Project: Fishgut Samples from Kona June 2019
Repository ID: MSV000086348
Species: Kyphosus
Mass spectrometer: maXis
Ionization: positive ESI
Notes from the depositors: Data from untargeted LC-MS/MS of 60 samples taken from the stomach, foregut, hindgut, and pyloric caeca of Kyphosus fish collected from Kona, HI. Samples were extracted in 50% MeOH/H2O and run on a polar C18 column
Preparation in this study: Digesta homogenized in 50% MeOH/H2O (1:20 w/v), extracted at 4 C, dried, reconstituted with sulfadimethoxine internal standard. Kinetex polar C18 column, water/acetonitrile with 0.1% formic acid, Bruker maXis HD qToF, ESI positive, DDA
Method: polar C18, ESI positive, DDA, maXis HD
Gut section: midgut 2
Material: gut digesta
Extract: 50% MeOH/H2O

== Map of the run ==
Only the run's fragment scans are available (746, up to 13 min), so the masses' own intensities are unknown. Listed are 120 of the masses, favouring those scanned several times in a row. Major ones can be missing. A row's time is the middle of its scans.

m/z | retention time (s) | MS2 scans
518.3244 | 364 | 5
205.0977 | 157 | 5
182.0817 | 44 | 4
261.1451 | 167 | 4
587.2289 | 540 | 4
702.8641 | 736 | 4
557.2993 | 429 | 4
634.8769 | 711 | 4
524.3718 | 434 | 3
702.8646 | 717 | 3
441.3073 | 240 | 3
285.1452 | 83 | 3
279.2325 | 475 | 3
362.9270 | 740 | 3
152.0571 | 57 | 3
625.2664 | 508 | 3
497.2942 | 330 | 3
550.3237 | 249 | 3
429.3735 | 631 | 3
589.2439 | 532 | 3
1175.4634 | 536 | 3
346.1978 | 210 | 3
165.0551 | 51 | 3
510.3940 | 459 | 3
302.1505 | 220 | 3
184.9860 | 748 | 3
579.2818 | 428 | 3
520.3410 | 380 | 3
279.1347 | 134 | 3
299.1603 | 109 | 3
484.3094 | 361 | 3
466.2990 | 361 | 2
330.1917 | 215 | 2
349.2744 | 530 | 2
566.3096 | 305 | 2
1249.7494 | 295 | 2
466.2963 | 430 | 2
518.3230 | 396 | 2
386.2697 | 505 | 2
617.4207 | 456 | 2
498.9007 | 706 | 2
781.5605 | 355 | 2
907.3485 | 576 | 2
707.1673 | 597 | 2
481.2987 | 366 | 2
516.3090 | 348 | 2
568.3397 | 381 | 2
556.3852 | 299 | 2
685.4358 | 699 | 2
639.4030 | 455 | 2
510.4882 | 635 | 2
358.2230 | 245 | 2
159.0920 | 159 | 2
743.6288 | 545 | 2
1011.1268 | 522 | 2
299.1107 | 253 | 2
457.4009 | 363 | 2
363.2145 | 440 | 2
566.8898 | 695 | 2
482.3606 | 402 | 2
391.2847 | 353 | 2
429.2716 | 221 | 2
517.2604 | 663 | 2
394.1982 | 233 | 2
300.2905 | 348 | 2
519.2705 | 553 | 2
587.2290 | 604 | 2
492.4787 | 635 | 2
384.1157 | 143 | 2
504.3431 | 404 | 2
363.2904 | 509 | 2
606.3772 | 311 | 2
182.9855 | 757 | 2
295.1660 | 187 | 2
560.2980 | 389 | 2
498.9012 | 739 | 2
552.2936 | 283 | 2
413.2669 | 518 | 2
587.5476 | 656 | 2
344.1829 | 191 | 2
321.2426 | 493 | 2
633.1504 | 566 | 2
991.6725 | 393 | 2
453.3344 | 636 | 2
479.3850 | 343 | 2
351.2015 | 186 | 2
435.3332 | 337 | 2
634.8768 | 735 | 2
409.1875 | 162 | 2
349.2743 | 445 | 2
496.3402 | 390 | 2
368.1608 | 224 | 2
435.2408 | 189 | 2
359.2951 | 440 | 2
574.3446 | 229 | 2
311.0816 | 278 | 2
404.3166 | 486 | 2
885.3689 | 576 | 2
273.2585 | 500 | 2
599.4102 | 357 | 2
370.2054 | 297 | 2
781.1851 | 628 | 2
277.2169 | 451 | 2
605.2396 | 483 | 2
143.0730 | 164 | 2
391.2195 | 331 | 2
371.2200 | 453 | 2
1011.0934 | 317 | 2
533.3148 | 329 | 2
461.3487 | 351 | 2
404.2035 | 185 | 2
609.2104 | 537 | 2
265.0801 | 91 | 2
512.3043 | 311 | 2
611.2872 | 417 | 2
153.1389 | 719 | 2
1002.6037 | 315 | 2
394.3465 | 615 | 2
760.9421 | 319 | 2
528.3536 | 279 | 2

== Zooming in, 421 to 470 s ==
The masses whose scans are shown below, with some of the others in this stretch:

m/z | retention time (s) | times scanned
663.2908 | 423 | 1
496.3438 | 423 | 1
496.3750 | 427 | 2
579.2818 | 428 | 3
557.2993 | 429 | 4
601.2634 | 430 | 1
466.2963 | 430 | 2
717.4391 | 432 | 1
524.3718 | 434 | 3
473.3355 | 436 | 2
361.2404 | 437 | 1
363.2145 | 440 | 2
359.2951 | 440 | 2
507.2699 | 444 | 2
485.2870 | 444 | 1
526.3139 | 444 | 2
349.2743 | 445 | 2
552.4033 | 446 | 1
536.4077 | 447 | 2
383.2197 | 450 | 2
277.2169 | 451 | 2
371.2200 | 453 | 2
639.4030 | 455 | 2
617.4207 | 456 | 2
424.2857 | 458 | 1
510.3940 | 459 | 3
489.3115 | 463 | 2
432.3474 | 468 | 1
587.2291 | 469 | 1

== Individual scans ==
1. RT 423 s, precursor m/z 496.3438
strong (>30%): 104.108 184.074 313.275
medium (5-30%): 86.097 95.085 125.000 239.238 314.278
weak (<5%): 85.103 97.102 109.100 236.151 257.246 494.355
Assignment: Ion formula C24H51NO7P+; adduct and structure open. Likely class: Glycerophospholipids.
Peak formulas, by exact mass:
- 86.097: C5H12N+
- 95.085: C7H11+
- 104.108: C5H14NO+
- 125.000: C2H6O4P+
- 184.074: C5H15NO4P+
- 239.238: C16H31O+
- 313.275: C19H37O3+

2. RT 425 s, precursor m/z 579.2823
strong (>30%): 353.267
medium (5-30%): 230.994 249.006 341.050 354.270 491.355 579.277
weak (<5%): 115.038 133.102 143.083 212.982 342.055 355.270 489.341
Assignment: Likely the lipid SQMG 16:0 (C25H48O11S, [M+Na]+).
Peak formulas, by exact mass:
- 115.038: C5H7O3+
- 133.102: C10H13+
- 230.994: C6H8NaO6S+
- 353.267: C19H38NaO4+
- 579.277: C25H48NaO11S+ precursor

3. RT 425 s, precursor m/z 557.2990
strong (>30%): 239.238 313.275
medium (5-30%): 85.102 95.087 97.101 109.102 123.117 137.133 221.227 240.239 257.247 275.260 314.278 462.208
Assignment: Elutes with scan 2, and the two masses fit one molecule, C25H48O11S, as [M+Na]+ there and [M+H]+ here. A weak lead: SQMG 16:0, C25H48O11S, [M+H]+.
Peak formulas, by exact mass:
- 85.102: C6H13+
- 95.087: C7H11+
- 97.101: C7H13+
- 109.102: C8H13+
- 123.117: C9H15+
- 137.133: C10H17+
- 221.227: C16H29+
- 239.238: C16H31O+
- 257.247: C16H33O2+
- 275.260: C16H35O3+
- 313.275: C19H37O3+

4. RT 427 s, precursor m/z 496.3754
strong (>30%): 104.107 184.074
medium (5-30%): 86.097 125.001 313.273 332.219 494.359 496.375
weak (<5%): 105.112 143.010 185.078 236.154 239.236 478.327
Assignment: Likely the lipid LPC O-17:0 (C25H54NO6P, [M+H]+).
Peak formulas, by exact mass:
- 86.097: C5H12N+
- 104.107: C5H14NO+
- 125.001: C2H6O4P+
- 184.074: C5H15NO4P+
- 313.273: C19H37O3+
- 496.375: C25H55NO6P+ precursor

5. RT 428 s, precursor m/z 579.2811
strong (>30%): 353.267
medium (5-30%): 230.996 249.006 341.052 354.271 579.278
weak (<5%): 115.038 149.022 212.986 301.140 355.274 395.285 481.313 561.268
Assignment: Likely the lipid SQMG 16:0 (C25H48O11S, [M+Na]+).
Peak formulas, by exact mass:
- 230.996: C8H7O6S+
- 249.006: C8H9O7S+
- 341.052: C9H18NaO10S+
- 579.278: C25H48NaO11S+ precursor

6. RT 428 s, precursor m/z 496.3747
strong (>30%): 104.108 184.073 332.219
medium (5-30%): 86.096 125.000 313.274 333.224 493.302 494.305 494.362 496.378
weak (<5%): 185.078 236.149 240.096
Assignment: Likely the lipid LPC O-17:0 (C25H54NO6P, [M+H]+).
Peak formulas, by exact mass:
- 86.096: C5H12N+
- 104.108: C5H14NO+
- 125.000: C2H6O4P+
- 184.073: C5H15NO4P+
- 313.274: C19H37O3+
- 496.378: C25H55NO6P+ precursor

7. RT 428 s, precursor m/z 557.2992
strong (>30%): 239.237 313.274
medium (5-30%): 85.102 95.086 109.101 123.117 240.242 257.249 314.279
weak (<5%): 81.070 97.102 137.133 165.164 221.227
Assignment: Appears at about the same time as scan 2, and the two masses fit one molecule, C25H48O11S, as [M+Na]+ there and [M+H]+ here. A weak lead: SQMG 16:0, C25H48O11S, [M+H]+.
Peak formulas, by exact mass:
- 81.070: C6H9+
- 85.102: C6H13+
- 95.086: C7H11+
- 109.101: C8H13+
- 123.117: C9H15+
- 137.133: C10H17+
- 221.227: C16H29+
- 239.237: C16H31O+
- 257.249: C16H33O2+
- 313.274: C19H37O3+

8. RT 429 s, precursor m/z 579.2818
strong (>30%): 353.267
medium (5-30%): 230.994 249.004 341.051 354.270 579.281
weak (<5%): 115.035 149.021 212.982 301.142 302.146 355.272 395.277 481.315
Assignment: Likely the lipid SQMG 16:0 (C25H48O11S, [M+Na]+).
Peak formulas, by exact mass:
- 341.051: C9H18NaO10S+
- 353.267: C19H38NaO4+
- 579.281: C25H48NaO11S+ precursor

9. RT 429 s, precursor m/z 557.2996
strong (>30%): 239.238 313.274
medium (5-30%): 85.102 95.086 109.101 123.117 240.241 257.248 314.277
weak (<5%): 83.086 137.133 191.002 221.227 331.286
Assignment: Comes out with scan 2, and the two masses fit one molecule, C25H48O11S, as [M+Na]+ there and [M+H]+ here. A weak lead: SQMG 16:0, C25H48O11S, [M+H]+.
Peak formulas, by exact mass:
- 85.102: C6H13+
- 95.086: C7H11+
- 109.101: C8H13+
- 123.117: C9H15+
- 221.227: C16H29+
- 239.238: C16H31O+
- 257.248: C16H33O2+
- 313.274: C19H37O3+

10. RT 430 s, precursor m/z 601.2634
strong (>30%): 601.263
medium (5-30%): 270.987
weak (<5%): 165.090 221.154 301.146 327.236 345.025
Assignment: Comes out with scan 2, and together they fit one molecule, C25H48O11S, as [M+Na]+ there and [M+2Na-H]+ here. Going by this scan only: Best ion formula, uncertain: C30H42NaO11+. This scan alone may not settle the call.
Peak formulas, by exact mass:
- 221.154: C14H21O2+
- 301.146: C18H21O4+
- 601.263: C30H42NaO11+ precursor

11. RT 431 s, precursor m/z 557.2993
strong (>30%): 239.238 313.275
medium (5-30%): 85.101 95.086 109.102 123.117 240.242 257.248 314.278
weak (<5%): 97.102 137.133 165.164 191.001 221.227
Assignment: Appears at about the same time as scan 2, and together they fit one molecule, C25H48O11S, as [M+Na]+ there and [M+H]+ here. A weak lead: SQMG 16:0, C25H48O11S, [M+H]+.
Peak formulas, by exact mass:
- 85.101: C6H13+
- 95.086: C7H11+
- 109.102: C8H13+
- 123.117: C9H15+
- 137.133: C10H17+
- 191.001: C6H7O5S+
- 221.227: C16H29+
- 239.238: C16H31O+
- 257.248: C16H33O2+
- 313.275: C19H37O3+

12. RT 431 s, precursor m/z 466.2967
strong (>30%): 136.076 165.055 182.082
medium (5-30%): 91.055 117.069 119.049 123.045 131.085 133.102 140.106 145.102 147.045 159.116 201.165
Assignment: [M+H]+ of FA 20:5 amide of tyrosine, C29H39NO4; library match, given at the level the spectrum supports. Double-bond position and branching are not determined.
Peak formulas, by exact mass:
- 91.055: C7H7+
- 117.069: C9H9+
- 119.049: C8H7O+
- 123.045: C7H7O2+
- 131.085: C10H11+
- 133.102: C10H13+
- 136.076: C8H10NO+
- 145.102: C11H13+
- 147.045: C9H7O2+
- 165.055: C9H9O3+
- 182.082: C9H12NO3+
- 201.165: C15H21+

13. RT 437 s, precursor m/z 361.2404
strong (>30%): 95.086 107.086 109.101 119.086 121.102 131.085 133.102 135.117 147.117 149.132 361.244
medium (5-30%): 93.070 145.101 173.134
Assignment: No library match. No confident formula. Small ions: 149.132 C11H17+, 147.117 C11H15+, 145.101 C11H13+, 135.117 C10H15+, 131.085 C10H11+, 121.102 C9H13+, 119.086 C9H11+, 109.101 C8H13+, 107.086 C8H11+, 95.086 C7H11+, 93.070 C7H9+.

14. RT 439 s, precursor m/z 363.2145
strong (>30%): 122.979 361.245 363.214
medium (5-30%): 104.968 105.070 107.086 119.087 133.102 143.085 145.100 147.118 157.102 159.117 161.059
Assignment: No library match. No confident formula. Small ions: 159.117 C12H15+, 157.102 C12H13+, 147.118 C11H15+, 143.085 C11H11+, 133.102 C10H13+, 107.086 C8H11+, 105.070 C8H9+.

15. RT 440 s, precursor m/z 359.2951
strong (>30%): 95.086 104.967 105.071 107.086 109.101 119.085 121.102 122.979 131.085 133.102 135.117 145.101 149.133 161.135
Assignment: Ion formula C24H39O2+; adduct and structure open. Likely class: Steroids and steroid derivatives.
Peak formulas, by exact mass:
- 95.086: C7H11+
- 105.071: C8H9+
- 107.086: C8H11+
- 109.101: C8H13+
- 119.085: C9H11+
- 121.102: C9H13+
- 131.085: C10H11+
- 133.102: C10H13+
- 135.117: C10H15+
- 145.101: C11H13+
- 149.133: C11H17+

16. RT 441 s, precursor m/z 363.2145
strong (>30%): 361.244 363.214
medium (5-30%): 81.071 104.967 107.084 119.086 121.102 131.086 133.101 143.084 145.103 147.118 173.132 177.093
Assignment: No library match. No confident formula. Small ions: 173.132 C13H17+, 147.118 C11H15+, 133.101 C10H13+, 131.086 C10H11+, 121.102 C9H13+, 119.086 C9H11+.

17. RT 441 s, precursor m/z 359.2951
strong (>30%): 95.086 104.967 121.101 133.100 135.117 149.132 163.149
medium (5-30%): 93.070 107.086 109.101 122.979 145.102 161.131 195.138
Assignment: Tentatively Lithocholic acid, CC(CCC(=O)O)C1CCC2C3CCC4CC(O)CCC4(C)C3CCC12C or a related isomer (C24H40O3, [M+H-H2O]+). Likely class: Steroids and steroid derivatives.
Peak formulas, by exact mass:
- 93.070: C7H9+
- 95.086: C7H11+
- 107.086: C8H11+
- 109.101: C8H13+
- 121.101: C9H13+
- 135.117: C10H15+
- 145.102: C11H13+
- 149.132: C11H17+
- 163.149: C12H19+
- 195.138: C12H19O2+
Candidates for C24H40O3 [M+H-H2O]+, with the chance of each:
- 0.45 Lithocholic acid, CC(CCC(=O)O)C1CCC2C3CCC4CC(O)CCC4(C)C3CCC12C
- 0.04 CC(CCC(=O)O)C1CCC2C3CCC4CCCC(O)C4(C)C3CCC12C
- 0.03 CC(CCC1CCC2C3CCC4CC(O)CCC4(C)C3CCC12C)C(=O)O
- 0.48 not listed

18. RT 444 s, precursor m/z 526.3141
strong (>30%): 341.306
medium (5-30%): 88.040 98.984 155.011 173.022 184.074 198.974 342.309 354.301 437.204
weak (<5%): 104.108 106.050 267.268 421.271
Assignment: A weak lead: LPS 18:0, C24H48NO9P, [M+H]+.
Peak formulas, by exact mass:
- 88.040: C3H6NO2+
- 98.984: H4O4P+
- 155.011: C3H8O5P+
- 173.022: C3H10O6P+
- 184.074: C5H15NO4P+
- 267.268: C18H35O+
- 341.306: C21H41O3+
- 354.301: C21H40NO3+
- 421.271: C21H42O6P+

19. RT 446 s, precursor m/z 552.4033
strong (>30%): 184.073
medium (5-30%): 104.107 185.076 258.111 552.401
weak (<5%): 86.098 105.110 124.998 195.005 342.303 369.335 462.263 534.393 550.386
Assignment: Fragments are those of a lysophosphatidylcholine. Mass fits LPC 20:0, C28H58NO7P, as [M+H]+. Branching and the place of the chain on the backbone are not determined.
Peak formulas, by exact mass:
- 104.107: C5H14NO+
- 184.073: C5H15NO4P+
- 258.111: C8H21NO6P+
- 534.393: C28H57NO6P+
- 552.401: C28H59NO7P+ precursor

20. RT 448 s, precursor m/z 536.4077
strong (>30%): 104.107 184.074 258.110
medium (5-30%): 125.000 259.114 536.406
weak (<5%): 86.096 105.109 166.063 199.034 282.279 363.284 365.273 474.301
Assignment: Ion formula C28H59NO6P+; adduct and structure open. Likely class: Glycerophospholipids.
Peak formulas, by exact mass:
- 104.107: C5H14NO+
- 125.000: C2H6O4P+
- 184.074: C5H15NO4P+
- 258.110: C8H21NO6P+
- 536.406: C28H59NO6P+ precursor

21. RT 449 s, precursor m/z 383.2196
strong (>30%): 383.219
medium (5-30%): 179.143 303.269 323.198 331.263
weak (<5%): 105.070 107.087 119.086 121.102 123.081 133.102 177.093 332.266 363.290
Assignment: Likely formula C22H32O4 ([M+Na]+, ion C22H32NaO4+).
Peak formulas, by exact mass:
- 105.070: C8H9+
- 119.086: C9H11+
- 121.102: C9H13+
- 123.081: C8H11O+
- 133.102: C10H13+
- 179.143: C12H19O+
- 323.198: C20H28NaO2+
- 383.219: C22H32NaO4+ precursor

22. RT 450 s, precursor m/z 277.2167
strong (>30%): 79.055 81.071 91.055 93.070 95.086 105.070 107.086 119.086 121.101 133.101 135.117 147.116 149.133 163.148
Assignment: Ion formula C18H29O2+; adduct and structure open.
Peak formulas, by exact mass:
- 79.055: C6H7+
- 81.071: C6H9+
- 91.055: C7H7+
- 93.070: C7H9+
- 95.086: C7H11+
- 105.070: C8H9+
- 107.086: C8H11+
- 119.086: C9H11+
- 121.101: C9H13+
- 133.101: C10H13+
- 135.117: C10H15+
- 147.116: C11H15+
- 149.133: C11H17+
- 163.148: C12H19+

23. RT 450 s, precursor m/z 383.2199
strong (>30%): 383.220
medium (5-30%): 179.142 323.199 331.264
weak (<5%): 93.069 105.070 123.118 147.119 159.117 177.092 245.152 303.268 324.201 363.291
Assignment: Likely formula C22H32O4 ([M+Na]+, ion C22H32NaO4+). This scan alone may not settle the call.
Peak formulas, by exact mass:
- 93.069: C7H9+
- 105.070: C8H9+
- 159.117: C12H15+
- 177.092: C11H13O2+
- 245.152: C14H22NaO2+
- 323.199: C20H28NaO2+
- 383.220: C22H32NaO4+ precursor

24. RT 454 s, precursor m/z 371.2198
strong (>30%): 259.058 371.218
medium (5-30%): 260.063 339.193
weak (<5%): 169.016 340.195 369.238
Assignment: Likely formula C21H32O4 ([M+Na]+, ion C21H32NaO4+).

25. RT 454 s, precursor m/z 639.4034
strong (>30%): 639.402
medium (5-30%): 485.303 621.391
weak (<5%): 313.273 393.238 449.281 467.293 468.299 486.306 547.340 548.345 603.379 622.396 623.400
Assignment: Likely formula C40H56O5 ([M+Na]+, ion C40H56NaO5+). Likely class: Prenol lipids.
Peak formulas, by exact mass:
- 313.273: C19H37O3+
- 449.281: C31H38NaO+
- 485.303: C31H42NaO3+
- 621.391: C40H54NaO4+
- 639.402: C40H56NaO5+ precursor
Candidates for C40H56O5 [M+Na]+, with the chance of each:
- 0.29 Fucoxanthinol, CC(C=C=C1C(C)(C)CC(O)CC1(C)O)=CC=CC(C)=CC=CC=C(C)C=CC=C(C)C(=O)CC12OC1(C)CC(O)CC2(C)C
- 0.03 Allenicmytiloxanthin, CC(C=C=C1C(C)(C)CC(O)CC1(C)O)=CC=CC(C)=CC=CC=C(C)C=CC=C(C)C(O)=CC(=O)C1(C)CC(O)CC1(C)C
- 0.68 not listed

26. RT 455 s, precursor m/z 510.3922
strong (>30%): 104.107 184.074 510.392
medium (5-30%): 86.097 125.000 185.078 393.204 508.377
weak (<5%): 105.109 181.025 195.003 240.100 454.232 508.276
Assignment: Likely the lipid LPC O-18:0 (C26H56NO6P, [M+H]+).
Peak formulas, by exact mass:
- 86.097: C5H12N+
- 104.107: C5H14NO+
- 125.000: C2H6O4P+
- 184.074: C5H15NO4P+
- 510.392: C26H57NO6P+ precursor

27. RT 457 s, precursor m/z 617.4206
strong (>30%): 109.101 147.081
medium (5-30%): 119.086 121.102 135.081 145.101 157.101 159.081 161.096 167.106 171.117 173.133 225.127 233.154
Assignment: Appears at about the same time as scan 25, and together they fit one molecule, C40H56O5, as [M+Na]+ there and [M+H]+ here. That would make the ion C40H57O5+.
Peak formulas, by exact mass:
- 109.101: C8H13+
- 119.086: C9H11+
- 121.102: C9H13+
- 135.081: C9H11O+
- 145.101: C11H13+
- 147.081: C10H11O+
- 157.101: C12H13+
- 159.081: C11H11O+
- 161.096: C11H13O+
- 167.106: C10H15O2+
- 171.117: C13H15+
- 173.133: C13H17+
- 225.127: C16H17O+
- 233.154: C15H21O2+

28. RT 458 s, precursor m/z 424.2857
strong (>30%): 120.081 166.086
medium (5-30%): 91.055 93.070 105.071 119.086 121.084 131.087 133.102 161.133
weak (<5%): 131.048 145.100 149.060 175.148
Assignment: Likely formula C27H37NO3 ([M+H]+, ion C27H38NO3+). Likely class: Carboxylic acids and derivatives.
Peak formulas, by exact mass:
- 91.055: C7H7+
- 93.070: C7H9+
- 105.071: C8H9+
- 119.086: C9H11+
- 120.081: C8H10N+
- 131.048: C9H7O+
- 133.102: C10H13+
- 149.060: C9H9O2+
- 161.133: C12H17+
- 166.086: C9H12NO2+

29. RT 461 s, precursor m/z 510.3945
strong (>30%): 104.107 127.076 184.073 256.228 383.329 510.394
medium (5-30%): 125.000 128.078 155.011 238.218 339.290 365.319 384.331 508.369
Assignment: Best ion formula, uncertain: C26H57NO6P+. Likely class: Glycerophospholipids.
Peak formulas, by exact mass:
- 104.107: C5H14NO+
- 125.000: C2H6O4P+
- 127.076: C7H11O2+
- 155.011: C3H8O5P+
- 184.073: C5H15NO4P+
- 238.218: C15H28NO+
- 256.228: C15H30NO2+
- 365.319: C20H46O3P+
- 510.394: C26H57NO6P+ precursor

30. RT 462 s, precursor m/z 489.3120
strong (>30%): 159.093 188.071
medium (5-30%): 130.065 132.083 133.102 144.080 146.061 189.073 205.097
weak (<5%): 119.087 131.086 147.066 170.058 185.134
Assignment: FA 20:5 amide of tryptophan, C31H40N2O3, [M+H]+ (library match).
Peak formulas, by exact mass:
- 119.087: C9H11+
- 130.065: C9H8N+
- 131.086: C10H11+
- 133.102: C10H13+
- 144.080: C10H10N+
- 146.061: C9H8NO+
- 159.093: C10H11N2+
- 185.134: C14H17+
- 188.071: C11H10NO2+
- 205.097: C11H13N2O2+

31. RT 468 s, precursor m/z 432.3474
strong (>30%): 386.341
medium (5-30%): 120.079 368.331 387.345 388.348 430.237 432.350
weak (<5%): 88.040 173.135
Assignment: Likely formula C27H45NO3 ([M+H]+, ion C27H46NO3+).
Peak formulas, by exact mass:
- 88.040: C3H6NO2+
- 368.331: C26H42N+
- 386.341: C26H44NO+
- 432.350: C27H46NO3+ precursor

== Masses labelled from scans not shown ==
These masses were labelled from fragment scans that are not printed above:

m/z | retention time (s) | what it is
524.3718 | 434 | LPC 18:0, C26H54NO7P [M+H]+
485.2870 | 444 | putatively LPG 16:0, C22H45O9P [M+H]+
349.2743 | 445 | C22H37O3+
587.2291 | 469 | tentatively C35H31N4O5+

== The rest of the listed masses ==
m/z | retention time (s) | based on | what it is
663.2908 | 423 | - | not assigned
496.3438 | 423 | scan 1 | C24H51NO7P+
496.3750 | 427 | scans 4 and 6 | likely LPC O-17:0, C25H54NO6P [M+H]+
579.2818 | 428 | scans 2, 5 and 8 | likely SQMG 16:0, C25H48O11S [M+Na]+
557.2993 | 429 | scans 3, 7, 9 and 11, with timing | probably [M+H]+ of the molecule that gives 579.2818 (likely SQMG 16:0)
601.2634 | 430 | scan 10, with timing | tentatively C30H42NaO11+, though it may just be [M+2Na-H]+ of the molecule that gives 579.2818 (likely SQMG 16:0)
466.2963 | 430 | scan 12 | putatively FA 20:5 amide of tyrosine, C29H39NO4 [M+H]+
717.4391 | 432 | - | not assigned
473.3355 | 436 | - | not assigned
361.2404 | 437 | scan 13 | not assigned
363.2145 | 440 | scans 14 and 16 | not assigned
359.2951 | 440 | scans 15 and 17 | tentatively Lithocholic acid or an isomer, C24H40O3 [M+H-H2O]+
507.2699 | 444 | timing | probably [M+Na]+ of the molecule that gives 485.2870 (putatively LPG 16:0)
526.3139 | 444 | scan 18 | tentatively LPS 18:0, C24H48NO9P [M+H]+
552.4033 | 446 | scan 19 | LPC 20:0, C28H58NO7P [M+H]+
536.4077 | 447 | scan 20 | C28H59NO6P+
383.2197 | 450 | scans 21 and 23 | probably C22H32O4 [M+Na]+
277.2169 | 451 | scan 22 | C18H29O2+
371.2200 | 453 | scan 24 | probably C21H32O4 [M+Na]+
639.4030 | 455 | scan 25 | probably C40H56O5 [M+Na]+
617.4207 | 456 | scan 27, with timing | probably [M+H]+ of the molecule that gives 639.4030 (C40H56O5)
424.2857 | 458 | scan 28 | probably C27H37NO3 [M+H]+
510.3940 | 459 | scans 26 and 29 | likely LPC O-18:0, C26H56NO6P [M+H]+
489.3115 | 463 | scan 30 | putatively FA 20:5 amide of tryptophan, C31H40N2O3 [M+H]+
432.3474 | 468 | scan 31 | probably C27H45NO3 [M+H]+

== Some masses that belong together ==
- At 428 s, 2 masses probably come from one molecule, likely SQMG 16:0 (C25H48O11S): 579.2818 [M+Na]+ and 557.2993 [M+H]+.
- At 444 s, 2 masses probably come from one molecule, putatively LPG 16:0 (C22H45O9P): 485.2870 [M+H]+ and 507.2699 [M+Na]+.
- At 455 s, 2 masses probably come from one molecule, C40H56O5: 639.4030 [M+Na]+ and 617.4207 [M+H]+.